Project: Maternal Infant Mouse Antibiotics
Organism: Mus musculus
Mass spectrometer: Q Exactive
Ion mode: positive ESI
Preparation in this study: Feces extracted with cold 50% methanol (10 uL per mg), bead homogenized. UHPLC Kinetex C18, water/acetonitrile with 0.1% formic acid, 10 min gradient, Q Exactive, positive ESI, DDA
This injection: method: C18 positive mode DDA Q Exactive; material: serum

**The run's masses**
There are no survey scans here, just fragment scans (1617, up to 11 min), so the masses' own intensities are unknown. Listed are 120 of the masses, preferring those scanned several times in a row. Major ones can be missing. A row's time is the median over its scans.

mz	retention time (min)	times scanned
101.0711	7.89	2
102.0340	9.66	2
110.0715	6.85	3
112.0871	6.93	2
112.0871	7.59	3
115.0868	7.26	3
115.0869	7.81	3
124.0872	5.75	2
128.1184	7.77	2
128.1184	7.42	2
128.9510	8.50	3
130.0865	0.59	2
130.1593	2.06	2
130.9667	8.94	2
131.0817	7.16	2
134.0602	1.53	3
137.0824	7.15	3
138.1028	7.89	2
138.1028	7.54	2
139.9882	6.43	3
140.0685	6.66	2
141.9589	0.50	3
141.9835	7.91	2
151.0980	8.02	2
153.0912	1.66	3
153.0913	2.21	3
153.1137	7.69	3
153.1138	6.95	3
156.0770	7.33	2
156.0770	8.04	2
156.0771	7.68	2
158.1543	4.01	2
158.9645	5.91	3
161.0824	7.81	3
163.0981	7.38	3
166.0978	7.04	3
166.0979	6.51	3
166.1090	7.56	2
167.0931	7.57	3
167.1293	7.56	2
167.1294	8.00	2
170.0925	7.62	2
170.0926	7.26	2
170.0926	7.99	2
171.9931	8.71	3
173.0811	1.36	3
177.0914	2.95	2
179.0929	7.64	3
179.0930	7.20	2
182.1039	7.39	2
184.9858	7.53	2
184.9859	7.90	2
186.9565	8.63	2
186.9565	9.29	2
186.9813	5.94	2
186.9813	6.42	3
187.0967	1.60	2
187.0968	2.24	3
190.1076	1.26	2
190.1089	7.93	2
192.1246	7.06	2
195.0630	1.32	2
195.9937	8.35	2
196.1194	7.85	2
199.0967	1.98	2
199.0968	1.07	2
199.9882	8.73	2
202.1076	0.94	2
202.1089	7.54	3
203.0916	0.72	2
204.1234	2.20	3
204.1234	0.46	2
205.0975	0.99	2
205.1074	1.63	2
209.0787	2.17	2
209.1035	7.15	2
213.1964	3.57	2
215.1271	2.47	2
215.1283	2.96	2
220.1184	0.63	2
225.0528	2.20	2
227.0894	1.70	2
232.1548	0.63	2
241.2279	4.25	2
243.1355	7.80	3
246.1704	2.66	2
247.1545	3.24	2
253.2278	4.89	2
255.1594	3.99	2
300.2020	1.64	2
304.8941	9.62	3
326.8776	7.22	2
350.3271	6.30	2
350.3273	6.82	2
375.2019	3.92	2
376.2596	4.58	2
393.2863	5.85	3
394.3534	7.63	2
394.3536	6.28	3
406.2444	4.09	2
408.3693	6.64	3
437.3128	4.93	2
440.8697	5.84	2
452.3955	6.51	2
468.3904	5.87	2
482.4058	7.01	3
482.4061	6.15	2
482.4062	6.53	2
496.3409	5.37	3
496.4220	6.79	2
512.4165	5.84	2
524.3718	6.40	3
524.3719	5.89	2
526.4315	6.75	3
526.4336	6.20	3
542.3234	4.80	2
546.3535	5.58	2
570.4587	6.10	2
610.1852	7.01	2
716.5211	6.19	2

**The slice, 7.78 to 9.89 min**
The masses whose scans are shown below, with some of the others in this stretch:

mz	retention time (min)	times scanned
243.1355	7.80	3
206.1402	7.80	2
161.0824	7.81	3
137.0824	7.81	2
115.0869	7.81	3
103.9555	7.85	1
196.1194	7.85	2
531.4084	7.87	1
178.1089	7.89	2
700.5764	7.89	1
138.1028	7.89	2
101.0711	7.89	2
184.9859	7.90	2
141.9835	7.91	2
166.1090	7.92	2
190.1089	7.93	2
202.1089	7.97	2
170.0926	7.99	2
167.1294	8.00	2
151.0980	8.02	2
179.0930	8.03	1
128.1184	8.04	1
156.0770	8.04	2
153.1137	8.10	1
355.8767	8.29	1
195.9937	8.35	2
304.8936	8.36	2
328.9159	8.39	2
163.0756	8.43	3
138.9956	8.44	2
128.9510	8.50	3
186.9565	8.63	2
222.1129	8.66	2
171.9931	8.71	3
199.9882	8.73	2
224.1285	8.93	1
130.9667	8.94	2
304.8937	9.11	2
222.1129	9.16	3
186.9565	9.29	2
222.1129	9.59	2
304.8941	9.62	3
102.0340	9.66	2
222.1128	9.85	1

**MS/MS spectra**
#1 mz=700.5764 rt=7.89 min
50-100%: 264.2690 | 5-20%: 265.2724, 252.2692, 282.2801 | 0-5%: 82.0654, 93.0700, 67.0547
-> Tentatively the lipid HexCer 34:1;O2 (C40H77NO8, [M+H]+). Confidence 0.64.
Peaks: m/z 252.2692 C17H34N+; m/z 264.2690 C18H34N+; m/z 282.2801 C18H36NO+

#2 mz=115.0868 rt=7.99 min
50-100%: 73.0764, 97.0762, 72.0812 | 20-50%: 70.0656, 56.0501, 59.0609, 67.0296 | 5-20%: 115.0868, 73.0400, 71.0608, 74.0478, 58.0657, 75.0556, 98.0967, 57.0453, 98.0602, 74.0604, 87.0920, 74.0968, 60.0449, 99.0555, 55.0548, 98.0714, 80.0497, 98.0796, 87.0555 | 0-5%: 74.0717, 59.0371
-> Ion C5H11N2O+, likely [M+H]+ of C5H10N2O; structure open. Confidence 0.89.
Peaks: m/z 55.0548 C4H7+; m/z 56.0501 C3H6N+; m/z 57.0453 C2H5N2+; m/z 58.0657 C3H8N+; m/z 59.0609 C2H7N2+; m/z 60.0449 C2H6NO+; m/z 67.0296 C3H3N2+; m/z 70.0656 C4H8N+; m/z 71.0608 C3H7N2+; m/z 72.0812 C4H10N+; m/z 73.0400 C2H5N2O+; m/z 73.0764 C3H9N2+; m/z 74.0604 C3H8NO+; m/z 75.0556 C2H7N2O+; m/z 80.0497 C5H6N+; m/z 87.0555 C3H7N2O+; m/z 87.0920 C4H11N2+; m/z 97.0762 C5H9N2+; m/z 98.0602 C5H8NO+; m/z 99.0555 C4H7N2O+; m/z 115.0868 C5H11N2O+ precursor

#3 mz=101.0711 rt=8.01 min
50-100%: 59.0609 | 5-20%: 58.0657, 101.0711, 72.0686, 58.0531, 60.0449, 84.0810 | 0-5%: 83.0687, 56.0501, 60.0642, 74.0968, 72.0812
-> Ion C4H9N2O+, likely [M+H]+ of C4H8N2O; structure open. Confidence 0.82.
Peaks: m/z 58.0657 C3H8N+; m/z 59.0609 C2H7N2+; m/z 60.0449 C2H6NO+; m/z 101.0711 C4H9N2O+ precursor

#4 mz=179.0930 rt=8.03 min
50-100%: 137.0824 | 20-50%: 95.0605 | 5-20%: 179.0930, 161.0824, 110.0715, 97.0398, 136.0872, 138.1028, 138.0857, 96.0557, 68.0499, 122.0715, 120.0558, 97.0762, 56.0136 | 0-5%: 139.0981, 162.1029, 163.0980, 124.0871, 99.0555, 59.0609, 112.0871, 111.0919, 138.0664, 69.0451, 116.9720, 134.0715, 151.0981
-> The ion is C8H11N4O+. Confidence 0.96.
Peaks: m/z 56.0136 C2H2NO+; m/z 68.0499 C4H6N+; m/z 95.0605 C5H7N2+; m/z 96.0557 C4H6N3+; m/z 97.0398 C4H5N2O+; m/z 97.0762 C5H9N2+; m/z 110.0715 C5H8N3+; m/z 120.0558 C6H6N3+; m/z 122.0715 C6H8N3+; m/z 136.0872 C7H10N3+; m/z 137.0824 C6H9N4+; m/z 161.0824 C8H9N4+; m/z 179.0930 C8H11N4O+ precursor

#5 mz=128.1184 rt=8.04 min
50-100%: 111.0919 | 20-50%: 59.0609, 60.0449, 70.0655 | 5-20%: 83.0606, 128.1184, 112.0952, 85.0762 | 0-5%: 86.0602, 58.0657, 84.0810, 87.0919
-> The ion is C6H14N3+. Confidence 1.00.
Structure candidates for C6H13N3 [M+H]+, most likely first: 2-(2-methyl-4,5-dihydroimidazol-1-yl)ethanamine, CC1=NCCN1CCN: 0.10; other: 0.90
Peaks: m/z 59.0609 C2H7N2+; m/z 70.0655 C4H8N+; m/z 83.0606 C4H7N2+; m/z 85.0762 C4H9N2+; m/z 111.0919 C6H11N2+; m/z 128.1184 C6H14N3+ precursor

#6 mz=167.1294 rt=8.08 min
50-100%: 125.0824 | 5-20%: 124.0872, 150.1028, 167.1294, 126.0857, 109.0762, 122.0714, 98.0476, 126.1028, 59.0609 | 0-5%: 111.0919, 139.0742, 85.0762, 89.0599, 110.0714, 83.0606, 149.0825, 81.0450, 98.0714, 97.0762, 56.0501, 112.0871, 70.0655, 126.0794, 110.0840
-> Ion C8H15N4+, likely [M+H]+ of C8H14N4; structure open. Confidence 0.87.
Peaks: m/z 59.0609 C2H7N2+; m/z 109.0762 C6H9N2+; m/z 111.0919 C6H11N2+; m/z 122.0714 C6H8N3+; m/z 124.0872 C6H10N3+; m/z 125.0824 C5H9N4+; m/z 126.1028 C6H12N3+; m/z 150.1028 C8H12N3+; m/z 167.1294 C8H15N4+ precursor

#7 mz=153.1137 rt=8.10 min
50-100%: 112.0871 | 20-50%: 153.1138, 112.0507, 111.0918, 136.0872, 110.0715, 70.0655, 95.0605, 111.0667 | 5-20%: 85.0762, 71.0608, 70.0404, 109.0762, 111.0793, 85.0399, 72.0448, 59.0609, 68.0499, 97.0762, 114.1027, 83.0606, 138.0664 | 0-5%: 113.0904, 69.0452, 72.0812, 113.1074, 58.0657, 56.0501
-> The ion is C7H13N4+. Confidence 0.99.
Peaks: m/z 59.0609 C2H7N2+; m/z 68.0499 C4H6N+; m/z 69.0452 C3H5N2+; m/z 70.0655 C4H8N+; m/z 71.0608 C3H7N2+; m/z 72.0812 C4H10N+; m/z 83.0606 C4H7N2+; m/z 85.0762 C4H9N2+; m/z 95.0605 C5H7N2+; m/z 97.0762 C5H9N2+; m/z 109.0762 C6H9N2+; m/z 110.0715 C5H8N3+; m/z 111.0667 C4H7N4+; m/z 111.0918 C6H11N2+; m/z 112.0871 C5H10N3+; m/z 113.1074 C6H13N2+; m/z 114.1027 C5H12N3+; m/z 136.0872 C7H10N3+; m/z 153.1138 C7H13N4+ precursor

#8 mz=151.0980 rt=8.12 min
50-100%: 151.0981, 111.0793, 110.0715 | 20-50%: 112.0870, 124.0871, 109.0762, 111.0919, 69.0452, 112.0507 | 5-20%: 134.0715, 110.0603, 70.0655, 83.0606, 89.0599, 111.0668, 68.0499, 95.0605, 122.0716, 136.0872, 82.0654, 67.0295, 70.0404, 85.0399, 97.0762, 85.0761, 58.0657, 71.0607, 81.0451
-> The ion is C7H11N4+. Confidence 0.99.
Peaks: m/z 58.0657 C3H8N+; m/z 67.0295 C3H3N2+; m/z 68.0499 C4H6N+; m/z 69.0452 C3H5N2+; m/z 70.0655 C4H8N+; m/z 71.0607 C3H7N2+; m/z 81.0451 C4H5N2+; m/z 82.0654 C5H8N+; m/z 83.0606 C4H7N2+; m/z 85.0761 C4H9N2+; m/z 95.0605 C5H7N2+; m/z 97.0762 C5H9N2+; m/z 109.0762 C6H9N2+; m/z 110.0715 C5H8N3+; m/z 111.0668 C4H7N4+; m/z 111.0919 C6H11N2+; m/z 112.0870 C5H10N3+; m/z 122.0716 C6H8N3+; m/z 124.0871 C6H10N3+; m/z 134.0715 C7H8N3+; m/z 151.0981 C7H11N4+ precursor

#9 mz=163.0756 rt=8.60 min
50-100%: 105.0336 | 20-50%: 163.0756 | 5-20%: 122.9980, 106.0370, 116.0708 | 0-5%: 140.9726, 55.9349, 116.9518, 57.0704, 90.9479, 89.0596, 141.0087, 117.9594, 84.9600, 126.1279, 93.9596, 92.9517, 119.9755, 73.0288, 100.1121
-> The ion is C10H11O2+. Confidence 0.97.
Structure candidates for C10H10O2 [M+H]+, most likely first: Benzoylacetone, CC(=O)CC(=O)c1ccccc1: 0.11; Allyl benzoate, C=CCOC(=O)c1ccccc1: 0.11; other: 0.78
Peaks: m/z 105.0336 C7H5O+; m/z 163.0756 C10H11O2+ precursor

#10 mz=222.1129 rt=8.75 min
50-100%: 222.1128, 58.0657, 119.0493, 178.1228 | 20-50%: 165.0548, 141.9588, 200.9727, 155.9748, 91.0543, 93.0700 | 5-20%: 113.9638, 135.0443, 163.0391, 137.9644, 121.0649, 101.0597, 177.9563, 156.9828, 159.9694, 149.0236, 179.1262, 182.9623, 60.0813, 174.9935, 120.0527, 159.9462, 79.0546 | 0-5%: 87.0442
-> The ion is C12H16NO3+. Confidence 1.00.
Peaks: m/z 58.0657 C3H8N+; m/z 60.0813 C3H10N+; m/z 79.0546 C6H7+; m/z 87.0442 C4H7O2+; m/z 91.0543 C7H7+; m/z 93.0700 C7H9+; m/z 101.0597 C5H9O2+; m/z 119.0493 C8H7O+; m/z 121.0649 C8H9O+; m/z 135.0443 C8H7O2+; m/z 149.0236 C8H5O3+; m/z 163.0391 C9H7O3+; m/z 165.0548 C9H9O3+; m/z 178.1228 C11H16NO+; m/z 222.1128 C12H16NO3+ precursor

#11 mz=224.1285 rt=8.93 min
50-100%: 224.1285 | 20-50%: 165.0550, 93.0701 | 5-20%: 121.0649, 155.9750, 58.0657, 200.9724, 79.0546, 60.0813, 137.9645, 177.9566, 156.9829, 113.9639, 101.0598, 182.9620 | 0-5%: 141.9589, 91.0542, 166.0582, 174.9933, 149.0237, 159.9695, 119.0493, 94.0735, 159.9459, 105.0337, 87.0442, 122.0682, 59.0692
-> The ion is C12H18NO3+. Confidence 1.00.
Peaks: m/z 58.0657 C3H8N+; m/z 60.0813 C3H10N+; m/z 79.0546 C6H7+; m/z 87.0442 C4H7O2+; m/z 91.0542 C7H7+; m/z 93.0701 C7H9+; m/z 101.0598 C5H9O2+; m/z 105.0337 C7H5O+; m/z 119.0493 C8H7O+; m/z 121.0649 C8H9O+; m/z 165.0550 C9H9O3+; m/z 224.1285 C12H18NO3+ precursor

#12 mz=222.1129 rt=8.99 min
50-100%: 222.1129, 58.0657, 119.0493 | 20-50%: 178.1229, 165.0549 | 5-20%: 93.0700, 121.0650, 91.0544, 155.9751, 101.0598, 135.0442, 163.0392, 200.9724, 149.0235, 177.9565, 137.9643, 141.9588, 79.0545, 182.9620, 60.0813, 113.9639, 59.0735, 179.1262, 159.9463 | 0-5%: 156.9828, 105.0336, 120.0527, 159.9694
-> The ion is C12H16NO3+. Confidence 1.00.
Peaks: m/z 58.0657 C3H8N+; m/z 60.0813 C3H10N+; m/z 79.0545 C6H7+; m/z 91.0544 C7H7+; m/z 93.0700 C7H9+; m/z 101.0598 C5H9O2+; m/z 105.0336 C7H5O+; m/z 119.0493 C8H7O+; m/z 121.0650 C8H9O+; m/z 135.0442 C8H7O2+; m/z 149.0235 C8H5O3+; m/z 163.0392 C9H7O3+; m/z 165.0549 C9H9O3+; m/z 178.1229 C11H16NO+; m/z 222.1129 C12H16NO3+ precursor

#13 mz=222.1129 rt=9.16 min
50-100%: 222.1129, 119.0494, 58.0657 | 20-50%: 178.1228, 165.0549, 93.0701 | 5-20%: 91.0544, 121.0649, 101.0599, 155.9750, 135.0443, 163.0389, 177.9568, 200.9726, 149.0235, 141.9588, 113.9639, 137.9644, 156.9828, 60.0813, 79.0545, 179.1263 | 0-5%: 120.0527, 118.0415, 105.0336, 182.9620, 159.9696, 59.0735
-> The ion is C12H16NO3+. Confidence 1.00.
Peaks: m/z 58.0657 C3H8N+; m/z 60.0813 C3H10N+; m/z 79.0545 C6H7+; m/z 91.0544 C7H7+; m/z 93.0701 C7H9+; m/z 101.0599 C5H9O2+; m/z 105.0336 C7H5O+; m/z 119.0494 C8H7O+; m/z 121.0649 C8H9O+; m/z 135.0443 C8H7O2+; m/z 149.0235 C8H5O3+; m/z 163.0389 C9H7O3+; m/z 165.0549 C9H9O3+; m/z 178.1228 C11H16NO+; m/z 222.1129 C12H16NO3+ precursor

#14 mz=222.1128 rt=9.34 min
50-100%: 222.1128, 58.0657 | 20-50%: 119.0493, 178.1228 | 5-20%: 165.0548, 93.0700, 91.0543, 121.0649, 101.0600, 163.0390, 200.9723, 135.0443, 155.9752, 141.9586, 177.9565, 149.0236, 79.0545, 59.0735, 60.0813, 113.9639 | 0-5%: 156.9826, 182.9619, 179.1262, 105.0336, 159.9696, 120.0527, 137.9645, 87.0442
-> The ion is C12H16NO3+. Confidence 1.00.
Peaks: m/z 58.0657 C3H8N+; m/z 60.0813 C3H10N+; m/z 79.0545 C6H7+; m/z 87.0442 C4H7O2+; m/z 91.0543 C7H7+; m/z 93.0700 C7H9+; m/z 101.0600 C5H9O2+; m/z 105.0336 C7H5O+; m/z 119.0493 C8H7O+; m/z 121.0649 C8H9O+; m/z 135.0443 C8H7O2+; m/z 149.0236 C8H5O3+; m/z 163.0390 C9H7O3+; m/z 165.0548 C9H9O3+; m/z 178.1228 C11H16NO+; m/z 222.1128 C12H16NO3+ precursor

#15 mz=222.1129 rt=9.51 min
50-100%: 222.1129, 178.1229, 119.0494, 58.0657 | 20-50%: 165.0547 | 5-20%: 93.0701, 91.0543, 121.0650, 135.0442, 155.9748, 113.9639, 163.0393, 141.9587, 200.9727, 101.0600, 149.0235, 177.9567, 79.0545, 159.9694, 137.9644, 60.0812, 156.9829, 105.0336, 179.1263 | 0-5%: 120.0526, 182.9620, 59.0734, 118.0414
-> The ion is C12H16NO3+. Confidence 1.00.
Peaks: m/z 58.0657 C3H8N+; m/z 60.0812 C3H10N+; m/z 79.0545 C6H7+; m/z 91.0543 C7H7+; m/z 93.0701 C7H9+; m/z 101.0600 C5H9O2+; m/z 105.0336 C7H5O+; m/z 119.0494 C8H7O+; m/z 121.0650 C8H9O+; m/z 135.0442 C8H7O2+; m/z 149.0235 C8H5O3+; m/z 163.0393 C9H7O3+; m/z 165.0547 C9H9O3+; m/z 178.1229 C11H16NO+; m/z 222.1129 C12H16NO3+ precursor

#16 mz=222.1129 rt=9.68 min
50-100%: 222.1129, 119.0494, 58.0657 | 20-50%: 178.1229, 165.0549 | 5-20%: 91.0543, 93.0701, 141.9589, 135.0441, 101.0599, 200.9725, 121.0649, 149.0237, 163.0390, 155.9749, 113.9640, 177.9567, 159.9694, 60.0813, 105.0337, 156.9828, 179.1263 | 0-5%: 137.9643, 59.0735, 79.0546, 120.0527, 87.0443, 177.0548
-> The ion is C12H16NO3+. Confidence 1.00.
Peaks: m/z 58.0657 C3H8N+; m/z 60.0813 C3H10N+; m/z 79.0546 C6H7+; m/z 87.0443 C4H7O2+; m/z 91.0543 C7H7+; m/z 93.0701 C7H9+; m/z 101.0599 C5H9O2+; m/z 105.0337 C7H5O+; m/z 119.0494 C8H7O+; m/z 121.0649 C8H9O+; m/z 135.0441 C8H7O2+; m/z 149.0237 C8H5O3+; m/z 163.0390 C9H7O3+; m/z 165.0549 C9H9O3+; m/z 177.0548 C10H9O3+; m/z 178.1229 C11H16NO+; m/z 222.1129 C12H16NO3+ precursor

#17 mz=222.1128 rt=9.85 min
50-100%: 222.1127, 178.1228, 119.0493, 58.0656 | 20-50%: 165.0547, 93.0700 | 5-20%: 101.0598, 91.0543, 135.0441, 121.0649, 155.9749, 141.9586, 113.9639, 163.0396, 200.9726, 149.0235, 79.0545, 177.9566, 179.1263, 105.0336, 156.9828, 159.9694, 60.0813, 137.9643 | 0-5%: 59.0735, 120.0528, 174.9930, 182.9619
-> The ion is C12H16NO3+. Confidence 1.00.
Peaks: m/z 58.0656 C3H8N+; m/z 60.0813 C3H10N+; m/z 79.0545 C6H7+; m/z 91.0543 C7H7+; m/z 93.0700 C7H9+; m/z 101.0598 C5H9O2+; m/z 105.0336 C7H5O+; m/z 119.0493 C8H7O+; m/z 121.0649 C8H9O+; m/z 135.0441 C8H7O2+; m/z 149.0235 C8H5O3+; m/z 163.0396 C9H7O3+; m/z 165.0547 C9H9O3+; m/z 178.1228 C11H16NO+; m/z 222.1127 C12H16NO3+ precursor

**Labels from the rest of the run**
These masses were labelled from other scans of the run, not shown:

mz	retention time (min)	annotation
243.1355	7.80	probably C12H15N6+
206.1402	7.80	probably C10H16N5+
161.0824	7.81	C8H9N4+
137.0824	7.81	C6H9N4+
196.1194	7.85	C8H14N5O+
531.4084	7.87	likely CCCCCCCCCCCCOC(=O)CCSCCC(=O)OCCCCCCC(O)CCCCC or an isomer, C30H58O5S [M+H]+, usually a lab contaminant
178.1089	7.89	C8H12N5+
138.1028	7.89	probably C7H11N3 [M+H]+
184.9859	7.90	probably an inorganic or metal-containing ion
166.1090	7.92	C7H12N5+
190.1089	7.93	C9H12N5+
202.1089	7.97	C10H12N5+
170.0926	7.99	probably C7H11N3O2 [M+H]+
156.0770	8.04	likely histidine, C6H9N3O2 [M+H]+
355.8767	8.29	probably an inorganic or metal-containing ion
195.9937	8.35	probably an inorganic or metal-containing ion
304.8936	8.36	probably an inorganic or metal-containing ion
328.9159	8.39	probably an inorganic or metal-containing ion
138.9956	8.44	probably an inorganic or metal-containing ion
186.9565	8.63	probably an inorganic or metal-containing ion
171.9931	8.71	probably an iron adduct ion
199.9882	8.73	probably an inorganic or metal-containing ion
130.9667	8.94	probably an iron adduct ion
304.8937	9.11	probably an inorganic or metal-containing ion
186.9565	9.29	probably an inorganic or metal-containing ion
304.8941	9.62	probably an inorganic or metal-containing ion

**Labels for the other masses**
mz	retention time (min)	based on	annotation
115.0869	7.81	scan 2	probably C5H10N2O [M+H]+
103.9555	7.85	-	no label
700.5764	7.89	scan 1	tentatively HexCer 34:1;O2, C40H77NO8 [M+H]+
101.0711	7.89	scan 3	probably C4H8N2O [M+H]+
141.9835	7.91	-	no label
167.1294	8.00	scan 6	probably C8H14N4 [M+H]+
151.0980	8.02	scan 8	C7H11N4+
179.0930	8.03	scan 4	C8H11N4O+
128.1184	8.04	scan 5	C6H14N3+
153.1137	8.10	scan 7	C7H13N4+
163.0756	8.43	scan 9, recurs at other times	C10H11O2+ (perhaps background, or a peak's tail)
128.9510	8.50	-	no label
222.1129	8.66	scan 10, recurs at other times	C12H16NO3+ (perhaps background, or a peak's tail)
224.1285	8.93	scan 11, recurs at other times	C12H18NO3+ (perhaps background, or a peak's tail)
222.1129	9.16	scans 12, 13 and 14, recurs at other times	C12H16NO3+ (perhaps background, or a peak's tail)
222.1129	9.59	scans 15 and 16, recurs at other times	C12H16NO3+ (perhaps background, or a peak's tail)
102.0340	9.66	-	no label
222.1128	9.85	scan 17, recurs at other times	C12H16NO3+ (perhaps background, or a peak's tail)